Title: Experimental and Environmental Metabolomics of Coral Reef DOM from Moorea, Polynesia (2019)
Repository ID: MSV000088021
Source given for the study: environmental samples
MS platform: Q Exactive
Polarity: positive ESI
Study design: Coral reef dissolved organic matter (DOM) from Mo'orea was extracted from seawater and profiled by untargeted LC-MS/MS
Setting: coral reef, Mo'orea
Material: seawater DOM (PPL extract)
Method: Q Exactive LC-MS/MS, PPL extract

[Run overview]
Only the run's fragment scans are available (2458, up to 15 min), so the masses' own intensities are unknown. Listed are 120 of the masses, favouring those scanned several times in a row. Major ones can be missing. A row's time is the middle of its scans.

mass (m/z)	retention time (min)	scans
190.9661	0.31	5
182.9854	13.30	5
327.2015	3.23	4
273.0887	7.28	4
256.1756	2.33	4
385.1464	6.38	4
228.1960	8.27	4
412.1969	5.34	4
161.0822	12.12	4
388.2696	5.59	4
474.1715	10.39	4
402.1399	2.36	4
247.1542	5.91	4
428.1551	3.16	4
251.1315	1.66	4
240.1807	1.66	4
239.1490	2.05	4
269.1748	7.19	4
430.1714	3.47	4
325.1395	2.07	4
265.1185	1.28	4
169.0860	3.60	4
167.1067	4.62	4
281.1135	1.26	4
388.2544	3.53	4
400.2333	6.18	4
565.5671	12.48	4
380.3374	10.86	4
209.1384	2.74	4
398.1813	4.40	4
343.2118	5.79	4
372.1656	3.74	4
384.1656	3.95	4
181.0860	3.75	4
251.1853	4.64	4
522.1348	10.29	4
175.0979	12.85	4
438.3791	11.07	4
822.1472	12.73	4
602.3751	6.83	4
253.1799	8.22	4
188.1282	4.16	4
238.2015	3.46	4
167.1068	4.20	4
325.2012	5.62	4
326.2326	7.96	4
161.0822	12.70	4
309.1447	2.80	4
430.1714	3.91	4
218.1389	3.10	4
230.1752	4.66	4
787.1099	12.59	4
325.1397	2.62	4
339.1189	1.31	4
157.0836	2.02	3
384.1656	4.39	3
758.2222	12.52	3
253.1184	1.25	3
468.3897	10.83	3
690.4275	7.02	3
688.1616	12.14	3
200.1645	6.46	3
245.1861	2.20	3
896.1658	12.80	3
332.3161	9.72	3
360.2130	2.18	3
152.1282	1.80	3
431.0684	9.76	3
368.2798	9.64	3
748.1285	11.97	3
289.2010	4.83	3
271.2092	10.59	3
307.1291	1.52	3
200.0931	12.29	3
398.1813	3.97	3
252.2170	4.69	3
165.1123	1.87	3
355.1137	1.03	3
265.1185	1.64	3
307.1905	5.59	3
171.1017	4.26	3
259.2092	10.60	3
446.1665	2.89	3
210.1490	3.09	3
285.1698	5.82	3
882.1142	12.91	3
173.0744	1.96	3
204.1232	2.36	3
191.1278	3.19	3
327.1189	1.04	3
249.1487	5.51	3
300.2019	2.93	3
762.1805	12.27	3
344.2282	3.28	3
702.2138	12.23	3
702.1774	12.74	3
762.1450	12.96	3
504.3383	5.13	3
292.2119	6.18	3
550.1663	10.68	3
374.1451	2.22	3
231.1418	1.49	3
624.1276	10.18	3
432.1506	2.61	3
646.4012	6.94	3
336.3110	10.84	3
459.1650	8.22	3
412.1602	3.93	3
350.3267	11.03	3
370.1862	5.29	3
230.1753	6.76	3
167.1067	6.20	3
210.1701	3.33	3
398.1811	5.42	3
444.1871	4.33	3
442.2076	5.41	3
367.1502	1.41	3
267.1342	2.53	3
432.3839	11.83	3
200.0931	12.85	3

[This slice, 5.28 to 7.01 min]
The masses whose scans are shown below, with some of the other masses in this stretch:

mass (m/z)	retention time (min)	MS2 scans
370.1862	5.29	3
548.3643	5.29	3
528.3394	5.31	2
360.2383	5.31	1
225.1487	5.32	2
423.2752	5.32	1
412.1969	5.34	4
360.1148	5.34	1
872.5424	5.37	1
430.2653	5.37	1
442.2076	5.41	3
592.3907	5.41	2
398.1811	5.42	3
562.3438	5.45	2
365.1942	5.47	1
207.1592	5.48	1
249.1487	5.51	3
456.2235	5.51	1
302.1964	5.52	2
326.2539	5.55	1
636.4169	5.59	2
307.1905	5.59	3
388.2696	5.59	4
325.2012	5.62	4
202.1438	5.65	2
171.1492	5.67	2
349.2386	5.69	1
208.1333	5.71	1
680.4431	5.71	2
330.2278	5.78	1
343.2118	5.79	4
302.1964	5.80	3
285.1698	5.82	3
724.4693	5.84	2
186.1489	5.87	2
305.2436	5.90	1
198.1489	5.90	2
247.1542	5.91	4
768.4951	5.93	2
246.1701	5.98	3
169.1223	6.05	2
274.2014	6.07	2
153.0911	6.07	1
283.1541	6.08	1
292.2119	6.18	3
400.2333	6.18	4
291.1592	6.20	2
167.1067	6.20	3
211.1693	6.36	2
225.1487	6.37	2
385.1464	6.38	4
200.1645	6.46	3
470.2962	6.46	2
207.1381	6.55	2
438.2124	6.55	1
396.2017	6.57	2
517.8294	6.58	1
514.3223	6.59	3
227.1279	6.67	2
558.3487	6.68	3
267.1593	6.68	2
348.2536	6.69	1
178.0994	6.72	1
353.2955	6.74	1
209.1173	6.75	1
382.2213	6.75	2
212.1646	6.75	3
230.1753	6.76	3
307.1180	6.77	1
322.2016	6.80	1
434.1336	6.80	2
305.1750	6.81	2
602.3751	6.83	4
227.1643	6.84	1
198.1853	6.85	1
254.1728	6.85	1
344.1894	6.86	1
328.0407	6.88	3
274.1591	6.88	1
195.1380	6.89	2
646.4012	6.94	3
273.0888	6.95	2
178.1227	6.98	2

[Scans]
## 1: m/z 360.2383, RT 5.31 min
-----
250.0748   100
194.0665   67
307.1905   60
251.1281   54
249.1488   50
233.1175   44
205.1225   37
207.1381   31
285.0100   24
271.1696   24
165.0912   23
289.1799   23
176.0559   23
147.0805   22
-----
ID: Reads as calcium adduct ion (CaC13H37N4O3Na+).

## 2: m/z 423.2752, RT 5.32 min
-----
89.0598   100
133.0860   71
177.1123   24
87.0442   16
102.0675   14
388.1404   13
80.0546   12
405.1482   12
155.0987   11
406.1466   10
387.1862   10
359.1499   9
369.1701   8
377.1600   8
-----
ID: Small ions: 133.0860 C6H13O3+, 89.0598 C4H9O2+, 87.0442 C4H7O2+. Possible markers: 133.0860 (polyethylene glycol unit), 89.0598 (polyethylene glycol unit). Candidate ion formulas, none certain: C24H39O6+, score 0.17.

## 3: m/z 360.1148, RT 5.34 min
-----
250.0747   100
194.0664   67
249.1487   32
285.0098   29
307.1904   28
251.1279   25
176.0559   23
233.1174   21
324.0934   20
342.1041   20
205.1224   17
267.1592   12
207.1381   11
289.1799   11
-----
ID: Reads as calcium adduct ion (CaC14H26NO5S+).

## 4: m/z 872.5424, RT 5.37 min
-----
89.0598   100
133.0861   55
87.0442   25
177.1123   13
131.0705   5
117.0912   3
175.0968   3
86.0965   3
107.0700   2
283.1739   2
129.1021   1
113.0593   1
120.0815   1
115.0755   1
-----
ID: [M+NH4]+ of C38H78O20, probably OCCOCCOCCOCCOCCOCCOCCOCCOCCOCCOCCOCCOCCOCCOCCOCCOCCOCCOCCO. Likely class: Organooxygen compounds.
Candidates for C38H78O20 [M+NH4]+, with the chance of each:
- OCCOCCOCCOCCOCCOCCOCCOCCOCCOCCOCCOCCOCCOCCOCCOCCOCCOCCOCCO 73%
- not listed 27%
Peaks:
- 87.0442 C4H7O2+
- 89.0598 C4H9O2+
- 131.0705 C6H11O3+
- 133.0861 C6H13O3+
- 177.1123 C8H17O4+

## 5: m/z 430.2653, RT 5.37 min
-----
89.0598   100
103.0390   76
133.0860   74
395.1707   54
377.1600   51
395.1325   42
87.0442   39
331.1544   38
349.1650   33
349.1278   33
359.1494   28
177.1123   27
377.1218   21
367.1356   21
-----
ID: Ion formula C18H40NO10+; adduct and structure open. A better scan would help confirm this. Some main peaks are unassigned, so the spectrum may be mixed.

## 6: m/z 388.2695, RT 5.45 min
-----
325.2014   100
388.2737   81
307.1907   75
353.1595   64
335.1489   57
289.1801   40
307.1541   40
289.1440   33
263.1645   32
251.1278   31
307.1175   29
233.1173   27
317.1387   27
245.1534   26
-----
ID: Unassigned.

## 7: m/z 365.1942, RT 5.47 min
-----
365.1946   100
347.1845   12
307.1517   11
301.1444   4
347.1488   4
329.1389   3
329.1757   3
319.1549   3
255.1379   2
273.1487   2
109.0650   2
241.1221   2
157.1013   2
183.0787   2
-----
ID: Likely formula C18H30O6 ([M+Na]+, ion C18H30NaO6+). A better scan would help confirm this.
Peaks:
- 109.0650 C7H9O+
- 157.1013 C12H13+
- 241.1221 C16H17O2+
- 255.1379 C17H19O2+
- 273.1487 C17H21O3+
- 307.1517 C15H24NaO5+ loss of C3H6O
- 365.1946 precursor

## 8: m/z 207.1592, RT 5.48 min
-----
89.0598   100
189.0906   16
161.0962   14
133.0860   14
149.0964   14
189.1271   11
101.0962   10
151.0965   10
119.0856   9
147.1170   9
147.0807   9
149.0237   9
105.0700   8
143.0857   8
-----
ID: Tentatively Triethylene glycol monobutyl ether, CCCCOCCOCCOCCO or a related isomer (C10H22O4, [M+H]+). Likely class: Organooxygen compounds.
Peaks:
- 89.0598 C4H9O2+ loss of C6H14O2
- 101.0962 C6H13O+ loss of C4H10O3
- 105.0700 C8H9+
- 119.0856 C9H11+
- 133.0860 C6H13O3+ loss of C4H10O
- 151.0965 C6H15O4+ loss of C4H8

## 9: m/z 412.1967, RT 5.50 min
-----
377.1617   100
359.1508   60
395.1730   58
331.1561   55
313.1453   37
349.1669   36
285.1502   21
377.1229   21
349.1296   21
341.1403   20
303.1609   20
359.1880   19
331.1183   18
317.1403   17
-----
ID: Ion formula C20H30NO8+; adduct and structure open. A better scan would help confirm this.

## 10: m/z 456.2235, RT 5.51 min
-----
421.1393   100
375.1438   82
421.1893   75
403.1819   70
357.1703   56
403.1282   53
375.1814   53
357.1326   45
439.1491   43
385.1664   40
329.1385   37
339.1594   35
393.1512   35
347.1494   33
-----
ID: Ion formula C22H34NO9+; adduct and structure open.
Peaks:
- 329.1385 C19H21O5+
- 339.1594 C21H23O4+
- 347.1494 C19H23O6+
- 357.1326 C20H21O6+
- 357.1703 C21H25O5+
- 375.1438 C20H23O7+
- 375.1814 C21H27O6+

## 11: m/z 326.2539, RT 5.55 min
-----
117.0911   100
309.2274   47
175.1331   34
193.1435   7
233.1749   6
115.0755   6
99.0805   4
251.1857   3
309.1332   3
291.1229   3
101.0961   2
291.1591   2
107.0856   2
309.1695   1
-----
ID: Tentatively PPG (5), CC(O)COC(C)COC(C)COC(C)COC(C)CO or a related isomer (C15H32O6, [M+NH4]+). Likely class: Organooxygen compounds.
Candidates for C15H32O6 [M+NH4]+, with the chance of each:
- PPG (5), CC(O)COC(C)COC(C)COC(C)COC(C)CO 33%
- OCCCOCCCOCCCOCCCOCCCO 22%
- CC(O)COCC(C)OCC(C)OCC(C)OCC(C)O (in silico) 6%
- CC(O)COC(C)COCC(C)OCC(C)OCC(C)O 4%
- CC(O)COCC(C)OC(C)COCC(C)OC(C)CO 3%
- not listed 32%
Peaks:
- 115.0755 C6H11O2+
- 117.0911 C6H13O2+
- 175.1331 C9H19O3+
- 193.1435 C9H21O4+ loss of C6H15NO2
- 233.1749 C12H25O4+
- 309.2274 C15H33O6+ loss of NH3

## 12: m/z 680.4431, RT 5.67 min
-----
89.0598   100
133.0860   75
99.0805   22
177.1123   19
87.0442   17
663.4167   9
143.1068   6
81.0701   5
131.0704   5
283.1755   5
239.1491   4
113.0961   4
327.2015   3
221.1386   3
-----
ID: Tentatively OCCOCCOCCOCCOCCOCCOCCCCOCCOCCOCCOCCOCCOCCOCCO or a related isomer (C30H62O15, [M+NH4]+). Likely class: Organooxygen compounds.
Peaks:
- 81.0701 C6H9+
- 87.0442 C4H7O2+
- 89.0598 C4H9O2+
- 99.0805 C6H11O+
- 113.0961 C7H13O+
- 131.0704 C6H11O3+
- 133.0860 C6H13O3+
- 143.1068 C8H15O2+
- 177.1123 C8H17O4+
- 239.1491 C10H23O6+
- 283.1755 C12H27O7+
- 663.4167 C30H63O15+ loss of NH3

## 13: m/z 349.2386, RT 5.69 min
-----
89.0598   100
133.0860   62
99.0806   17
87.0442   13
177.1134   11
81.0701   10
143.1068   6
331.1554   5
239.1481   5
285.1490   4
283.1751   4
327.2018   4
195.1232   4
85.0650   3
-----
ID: Best ion formula, uncertain: C21H33O4+.
Peaks:
- 81.0701 C6H9+
- 87.0442 C4H7O2+
- 99.0806 C6H11O+
- 143.1068 C8H15O2+

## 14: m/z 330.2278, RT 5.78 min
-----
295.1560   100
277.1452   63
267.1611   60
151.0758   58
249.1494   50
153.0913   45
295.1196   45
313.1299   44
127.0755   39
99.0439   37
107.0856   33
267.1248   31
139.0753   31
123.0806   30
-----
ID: Likely formula C17H28O5 ([M+NH4]+, ion C17H32NO5+).
Peaks:
- 99.0439 C5H7O2+
- 107.0856 C8H11+
- 123.0806 C8H11O+
- 127.0755 C7H11O2+
- 139.0753 C8H11O2+ loss of C9H21NO3
- 151.0758 C9H11O2+
- 153.0913 C9H13O2+ loss of C8H19NO3
- 249.1494 C15H21O3+

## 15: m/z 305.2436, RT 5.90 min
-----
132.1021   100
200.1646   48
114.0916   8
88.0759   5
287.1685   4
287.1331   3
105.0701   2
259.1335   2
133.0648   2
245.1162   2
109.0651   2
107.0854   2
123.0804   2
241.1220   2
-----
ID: Likely formula C15H32N2O4 ([M+H]+, ion C15H33N2O4+). Likely class: Carboxylic acids and derivatives.
Peaks:
- 88.0759 C4H10NO+
- 114.0916 C6H12NO+ loss of C9H21NO3
- 132.1021 C6H14NO2+ loss of C9H19NO2
- 200.1646 C11H22NO2+ loss of C4H11NO2

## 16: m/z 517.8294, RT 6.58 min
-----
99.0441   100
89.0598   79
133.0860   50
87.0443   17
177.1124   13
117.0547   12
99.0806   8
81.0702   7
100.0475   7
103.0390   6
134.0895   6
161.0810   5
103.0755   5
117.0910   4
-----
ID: Small ions: 133.0860 C6H13O3+, 117.0547 C5H9O3+, 103.0390 C4H7O3+, 99.0806 C6H11O+, 99.0441 C5H7O2+, 89.0598 C4H9O2+, 87.0443 C4H7O2+, 81.0702 C6H9+. Possible markers: 133.0860 (polyethylene glycol unit), 89.0598 (polyethylene glycol unit).

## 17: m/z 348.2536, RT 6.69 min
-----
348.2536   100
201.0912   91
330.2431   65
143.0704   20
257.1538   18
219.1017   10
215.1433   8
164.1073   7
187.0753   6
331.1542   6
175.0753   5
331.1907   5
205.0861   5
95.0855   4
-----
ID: Ion formula C21H34NO3+; adduct and structure open.

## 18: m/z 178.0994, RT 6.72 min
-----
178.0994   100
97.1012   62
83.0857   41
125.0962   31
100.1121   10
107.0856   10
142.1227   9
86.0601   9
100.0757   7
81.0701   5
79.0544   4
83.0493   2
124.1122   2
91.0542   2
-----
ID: [M+H]+ of C8H16ClNO; best candidate, uncertain: 8-chlorooctanamide, NC(=O)CCCCCCCCl. Likely class: Fatty Acyls.
Candidates for C8H16ClNO [M+H]+, with the chance of each:
- 8-chlorooctanamide, NC(=O)CCCCCCCCl 64%
- not listed 36%
Peaks:
- 79.0544 C6H7+
- 81.0701 C6H9+
- 83.0857 C6H11+ loss of C2H6ClNO
- 86.0601 C4H8NO+ loss of C4H9Cl
- 97.1012 C7H13+ loss of CH4ClNO
- 100.0757 C5H10NO+ loss of C3H7Cl
- 100.1121 C6H14N+ loss of C2H3ClO
- 142.1227 C8H16NO+ loss of HCl
- 178.0994 precursor

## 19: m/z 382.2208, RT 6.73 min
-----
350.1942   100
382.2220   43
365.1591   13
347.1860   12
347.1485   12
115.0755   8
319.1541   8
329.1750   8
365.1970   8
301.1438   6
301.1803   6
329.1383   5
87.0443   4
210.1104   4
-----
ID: Best ion formula, uncertain: C18H33NNaO6+. This ion alone may not settle the call.
Peaks:
- 115.0755 C6H11O2+
- 350.1942 C17H29NNaO5+ loss of CH4O
- 382.2220 precursor

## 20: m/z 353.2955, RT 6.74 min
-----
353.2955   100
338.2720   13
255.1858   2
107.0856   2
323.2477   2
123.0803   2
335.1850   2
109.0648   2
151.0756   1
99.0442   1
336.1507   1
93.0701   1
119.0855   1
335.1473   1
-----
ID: Small ions: 151.0756 C9H11O2+, 123.0803 C8H11O+, 119.0855 C9H11+, 109.0648 C7H9O+, 107.0856 C8H11+, 99.0442 C5H7O2+, 93.0701 C7H9+. Candidate ion formulas, none certain: C24H37N2+, score 0.28.

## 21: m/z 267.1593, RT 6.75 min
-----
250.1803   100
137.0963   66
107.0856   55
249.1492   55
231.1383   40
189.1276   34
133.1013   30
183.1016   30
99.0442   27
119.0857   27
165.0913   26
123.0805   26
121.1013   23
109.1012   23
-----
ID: Ion formula C15H23O4+; adduct and structure open.
Peaks:
- 99.0442 C5H7O2+ loss of C10H16O2
- 107.0856 C8H11+ loss of C7H12O4
- 109.1012 C8H13+ loss of C7H10O4
- 119.0857 C9H11+ loss of C6H12O4
- 121.1013 C9H13+ loss of C6H10O4
- 123.0805 C8H11O+ loss of C7H12O3
- 133.1013 C10H13+ loss of C5H10O4
- 137.0963 C9H13O+ loss of C6H10O3
- 165.0913 C10H13O2+ loss of C5H10O2
- 183.1016 C10H15O3+ loss of C5H8O
- 189.1276 C13H17O+ loss of C2H6O3
- 231.1383 C15H19O2+ loss of 2 H2O
- 249.1492 C15H21O3+ loss of H2O

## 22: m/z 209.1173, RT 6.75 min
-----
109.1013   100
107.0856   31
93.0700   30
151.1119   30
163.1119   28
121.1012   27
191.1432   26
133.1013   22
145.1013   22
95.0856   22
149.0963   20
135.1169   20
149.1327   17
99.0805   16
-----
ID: Ion formula C12H17O3+; adduct and structure open.
Peaks:
- 93.0700 C7H9+ loss of C5H8O3
- 95.0856 C7H11+ loss of C5H6O3
- 99.0805 C6H11O+ loss of C6H6O2
- 107.0856 C8H11+ loss of C4H6O3
- 109.1013 C8H13+ loss of C4H4O3
- 121.1012 C9H13+ loss of C3H4O3
- 133.1013 C10H13+ loss of C2H4O3
- 135.1169 C10H15+ loss of C2H2O3
- 145.1013 C11H13+ loss of CH2O2 + H2O
- 149.0963 C10H13O+ loss of C2H4O2
- 151.1119 C10H15O+ loss of C2H2O2
- 163.1119 C11H15O+ loss of CH2O2

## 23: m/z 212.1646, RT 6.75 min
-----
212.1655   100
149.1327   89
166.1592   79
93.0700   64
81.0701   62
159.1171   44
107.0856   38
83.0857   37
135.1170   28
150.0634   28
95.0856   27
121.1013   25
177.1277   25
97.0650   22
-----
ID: Ion formula C12H22NO2+; adduct and structure open.
Peaks:
- 81.0701 C6H9+ loss of C6H13NO2
- 83.0857 C6H11+ loss of C6H11NO2
- 93.0700 C7H9+ loss of C5H13NO2
- 95.0856 C7H11+ loss of C5H11NO2
- 97.0650 C6H9O+ loss of C6H13NO
- 107.0856 C8H11+ loss of C4H11NO2
- 121.1013 C9H13+ loss of C3H9NO2
- 135.1170 C10H15+ loss of C2H7NO2
- 149.1327 C11H17+ loss of CH5NO2
- 159.1171 C12H15+ loss of 2 H2O + NH3
- 166.1592 C11H20N+ loss of CH2O2
- 177.1277 C12H17O+ loss of H2O + NH3
- 212.1655 precursor

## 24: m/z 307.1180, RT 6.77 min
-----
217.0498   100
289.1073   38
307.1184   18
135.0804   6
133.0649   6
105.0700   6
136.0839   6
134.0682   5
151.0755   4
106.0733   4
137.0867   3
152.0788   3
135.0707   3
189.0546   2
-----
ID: Likely formula C16H18O6 ([M+H]+, ion C16H19O6+).
Peaks:
- 105.0700 C8H9+
- 133.0649 C9H9O+ loss of C7H10O5
- 135.0804 C9H11O+ loss of C7H8O5
- 217.0498 C12H9O4+ loss of C4H10O2
- 289.1073 C16H17O5+ loss of H2O
- 307.1184 precursor

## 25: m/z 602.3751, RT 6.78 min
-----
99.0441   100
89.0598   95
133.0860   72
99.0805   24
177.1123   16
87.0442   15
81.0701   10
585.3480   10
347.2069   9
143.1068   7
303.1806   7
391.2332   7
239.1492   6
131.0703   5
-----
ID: Likely formula C27H52O13 ([M+NH4]+, ion C27H56NO13+).
Peaks:
- 81.0701 C6H9+
- 87.0442 C4H7O2+
- 89.0598 C4H9O2+
- 99.0441 C5H7O2+
- 99.0805 C6H11O+
- 131.0703 C6H11O3+
- 133.0860 C6H13O3+
- 143.1068 C8H15O2+
- 177.1123 C8H17O4+
- 239.1492 C10H23O6+
- 303.1806 C15H27O6+
- 585.3480 C27H53O13+ loss of NH3

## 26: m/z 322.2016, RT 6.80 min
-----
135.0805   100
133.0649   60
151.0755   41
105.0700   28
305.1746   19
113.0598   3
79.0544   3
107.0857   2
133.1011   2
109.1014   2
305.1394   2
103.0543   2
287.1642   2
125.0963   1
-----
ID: Ion formula C18H28NO4+; adduct and structure open.
Peaks:
- 105.0700 C8H9+
- 133.0649 C9H9O+ loss of C9H19NO3
- 135.0805 C9H11O+ loss of C9H17NO3
- 151.0755 C9H11O2+ loss of C9H17NO2
- 305.1746 C18H25O4+ loss of NH3

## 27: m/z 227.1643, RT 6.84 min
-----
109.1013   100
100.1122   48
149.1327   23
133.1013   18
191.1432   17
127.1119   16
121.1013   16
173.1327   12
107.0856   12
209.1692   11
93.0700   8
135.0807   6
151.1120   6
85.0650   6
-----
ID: Likely formula C13H22O3 ([M+H]+, ion C13H23O3+).
Peaks:
- 85.0650 C5H9O+ loss of C8H14O2
- 93.0700 C7H9+ loss of C6H14O3
- 107.0856 C8H11+ loss of C5H12O3
- 109.1013 C8H13+ loss of C5H10O3
- 121.1013 C9H13+ loss of C4H10O3
- 127.1119 C8H15O+ loss of C5H8O2
- 133.1013 C10H13+
- 149.1327 C11H17+ loss of C2H6O3
- 151.1120 C10H15O+ loss of C3H8O2
- 173.1327 C13H17+ loss of 3 H2O
- 191.1432 C13H19O+ loss of 2 H2O

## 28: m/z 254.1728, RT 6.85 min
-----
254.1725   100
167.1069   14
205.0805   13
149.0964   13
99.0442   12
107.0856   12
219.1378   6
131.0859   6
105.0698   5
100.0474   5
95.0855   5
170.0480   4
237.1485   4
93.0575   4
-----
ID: No annotation.

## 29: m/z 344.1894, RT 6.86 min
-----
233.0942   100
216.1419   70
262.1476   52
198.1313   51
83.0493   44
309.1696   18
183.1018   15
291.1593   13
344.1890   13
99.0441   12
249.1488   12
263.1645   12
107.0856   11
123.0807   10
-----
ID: Likely formula C17H29NO4S ([M+H]+, ion C17H30NO4S+). A better scan would help confirm this.
Peaks:
- 83.0493 C5H7O+
- 99.0441 C5H7O2+
- 107.0856 C8H11+
- 123.0807 C8H11O+
- 183.1018 C10H15O3+ loss of C7H15NOS
- 198.1313 C11H20NS+ loss of C6H10O4
- 216.1419 C11H22NOS+ loss of C6H8O3
- 249.1488 C15H21O3+
- 262.1476 C12H24NO3S+ loss of C5H6O
- 263.1645 C16H23O3+
- 344.1890 precursor

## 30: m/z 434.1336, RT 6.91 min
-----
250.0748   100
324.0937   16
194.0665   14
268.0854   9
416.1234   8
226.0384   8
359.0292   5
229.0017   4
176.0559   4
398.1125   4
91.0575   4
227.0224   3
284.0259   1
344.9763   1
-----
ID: No confident match or formula.

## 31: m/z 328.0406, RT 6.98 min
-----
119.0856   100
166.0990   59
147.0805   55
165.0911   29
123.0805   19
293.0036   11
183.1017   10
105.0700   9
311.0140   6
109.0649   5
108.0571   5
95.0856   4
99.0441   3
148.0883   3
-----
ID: Precursor loses H2O + NH3 to 293.0036. Small ions: 123.0805 C8H11O+, 119.0856 C9H11+, 109.0649 C7H9O+, 105.0700 C8H9+. Candidate ion formulas, none certain: C14H15ClNO4S+, score 0.38.

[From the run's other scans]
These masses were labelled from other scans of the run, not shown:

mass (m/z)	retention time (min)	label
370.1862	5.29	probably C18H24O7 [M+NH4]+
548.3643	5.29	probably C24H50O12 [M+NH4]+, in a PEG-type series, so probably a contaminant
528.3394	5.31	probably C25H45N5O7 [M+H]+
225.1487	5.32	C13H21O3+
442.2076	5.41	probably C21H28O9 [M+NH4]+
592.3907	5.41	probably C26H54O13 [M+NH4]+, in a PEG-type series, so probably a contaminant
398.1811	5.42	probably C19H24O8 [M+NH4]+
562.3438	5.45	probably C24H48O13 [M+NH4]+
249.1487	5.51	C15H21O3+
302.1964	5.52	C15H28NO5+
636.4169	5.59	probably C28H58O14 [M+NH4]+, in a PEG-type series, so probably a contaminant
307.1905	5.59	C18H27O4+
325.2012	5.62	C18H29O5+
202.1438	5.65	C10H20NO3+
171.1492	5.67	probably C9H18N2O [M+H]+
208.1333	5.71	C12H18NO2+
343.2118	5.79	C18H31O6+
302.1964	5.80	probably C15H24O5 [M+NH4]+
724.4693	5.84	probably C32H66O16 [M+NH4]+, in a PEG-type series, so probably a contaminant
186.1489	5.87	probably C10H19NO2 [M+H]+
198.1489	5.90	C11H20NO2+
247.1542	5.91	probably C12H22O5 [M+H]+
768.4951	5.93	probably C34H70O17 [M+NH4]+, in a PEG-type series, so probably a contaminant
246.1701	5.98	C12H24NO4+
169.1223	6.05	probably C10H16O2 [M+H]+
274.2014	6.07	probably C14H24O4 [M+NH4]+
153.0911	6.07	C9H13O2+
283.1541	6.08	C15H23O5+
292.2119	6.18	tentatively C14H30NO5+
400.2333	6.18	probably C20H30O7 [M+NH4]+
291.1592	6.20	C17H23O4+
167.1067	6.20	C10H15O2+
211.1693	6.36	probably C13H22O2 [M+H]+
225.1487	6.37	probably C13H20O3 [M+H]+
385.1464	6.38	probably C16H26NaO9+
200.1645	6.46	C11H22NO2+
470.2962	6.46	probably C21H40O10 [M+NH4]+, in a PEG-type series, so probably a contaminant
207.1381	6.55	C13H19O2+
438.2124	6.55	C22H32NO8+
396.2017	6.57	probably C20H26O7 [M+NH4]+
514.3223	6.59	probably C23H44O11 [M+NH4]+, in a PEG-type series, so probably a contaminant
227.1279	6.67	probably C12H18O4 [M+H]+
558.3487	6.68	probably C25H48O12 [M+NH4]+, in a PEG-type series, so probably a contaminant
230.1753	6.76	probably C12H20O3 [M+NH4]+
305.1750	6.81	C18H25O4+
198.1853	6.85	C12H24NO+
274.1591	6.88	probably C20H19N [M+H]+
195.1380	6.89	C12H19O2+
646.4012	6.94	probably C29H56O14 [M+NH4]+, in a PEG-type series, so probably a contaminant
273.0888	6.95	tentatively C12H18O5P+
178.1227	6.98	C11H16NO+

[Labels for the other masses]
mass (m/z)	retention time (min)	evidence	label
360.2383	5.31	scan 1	probably a calcium adduct ion
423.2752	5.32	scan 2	unknown
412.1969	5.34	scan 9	probably C20H30NO8+
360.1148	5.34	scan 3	probably a calcium adduct ion
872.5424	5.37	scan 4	likely OCCOCCOCCOCCOCCOCCOCCOCCOCCOCCOCCOCCOCCOCCOCCOCCOCCOCCOCCO, C38H78O20 [M+NH4]+, usually a lab contaminant
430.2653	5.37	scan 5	probably C18H40NO10+ (the spectrum may be mixed)
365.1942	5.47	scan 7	probably C18H30O6 [M+Na]+
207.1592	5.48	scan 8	tentatively Triethylene glycol monobutyl ether or an isomer, C10H22O4 [M+H]+, usually a lab contaminant
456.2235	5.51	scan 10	C22H34NO9+
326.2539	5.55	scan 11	tentatively PPG (5) or an isomer, C15H32O6 [M+NH4]+, usually a lab contaminant
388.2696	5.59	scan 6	unknown
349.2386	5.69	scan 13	tentatively C21H33O4+
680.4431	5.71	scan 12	tentatively OCCOCCOCCOCCOCCOCCOCCCCOCCOCCOCCOCCOCCOCCOCCO or an isomer, C30H62O15 [M+NH4]+, usually a lab contaminant
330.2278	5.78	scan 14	probably C17H28O5 [M+NH4]+
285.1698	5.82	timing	probably [M+H]+ of the molecule that gives 302.1964 (C15H24O5)
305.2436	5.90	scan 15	probably C15H32N2O4 [M+H]+
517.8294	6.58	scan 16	unknown
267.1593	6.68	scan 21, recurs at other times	C15H23O4+ (perhaps background, or a peak's tail)
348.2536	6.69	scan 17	probably C21H34NO3+
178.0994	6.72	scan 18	tentatively 8-chlorooctanamide, C8H16ClNO [M+H]+
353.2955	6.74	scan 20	unknown
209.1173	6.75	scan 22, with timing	probably [M+H-H2O]+ of the molecule that gives 227.1279 (C12H18O4)
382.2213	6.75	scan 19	tentatively C18H33NNaO6+
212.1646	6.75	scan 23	C12H22NO2+
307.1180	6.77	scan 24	probably C16H18O6 [M+H]+
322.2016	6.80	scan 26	C18H28NO4+
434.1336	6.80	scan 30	unknown
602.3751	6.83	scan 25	probably C27H52O13 [M+NH4]+, in a PEG-type series, so probably a contaminant
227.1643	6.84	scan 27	probably C13H22O3 [M+H]+
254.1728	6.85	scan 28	unknown
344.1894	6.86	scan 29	probably C17H29NO4S [M+H]+
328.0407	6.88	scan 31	unknown

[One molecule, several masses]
- At 5.80 min, 2 masses probably come from one molecule, C15H24O5: 302.1964 [M+NH4]+ and 285.1698 [M+H]+.
- At 6.67 min, 2 masses probably come from one molecule, C12H18O4: 227.1279 [M+H]+ and 209.1173 [M+H-H2O]+.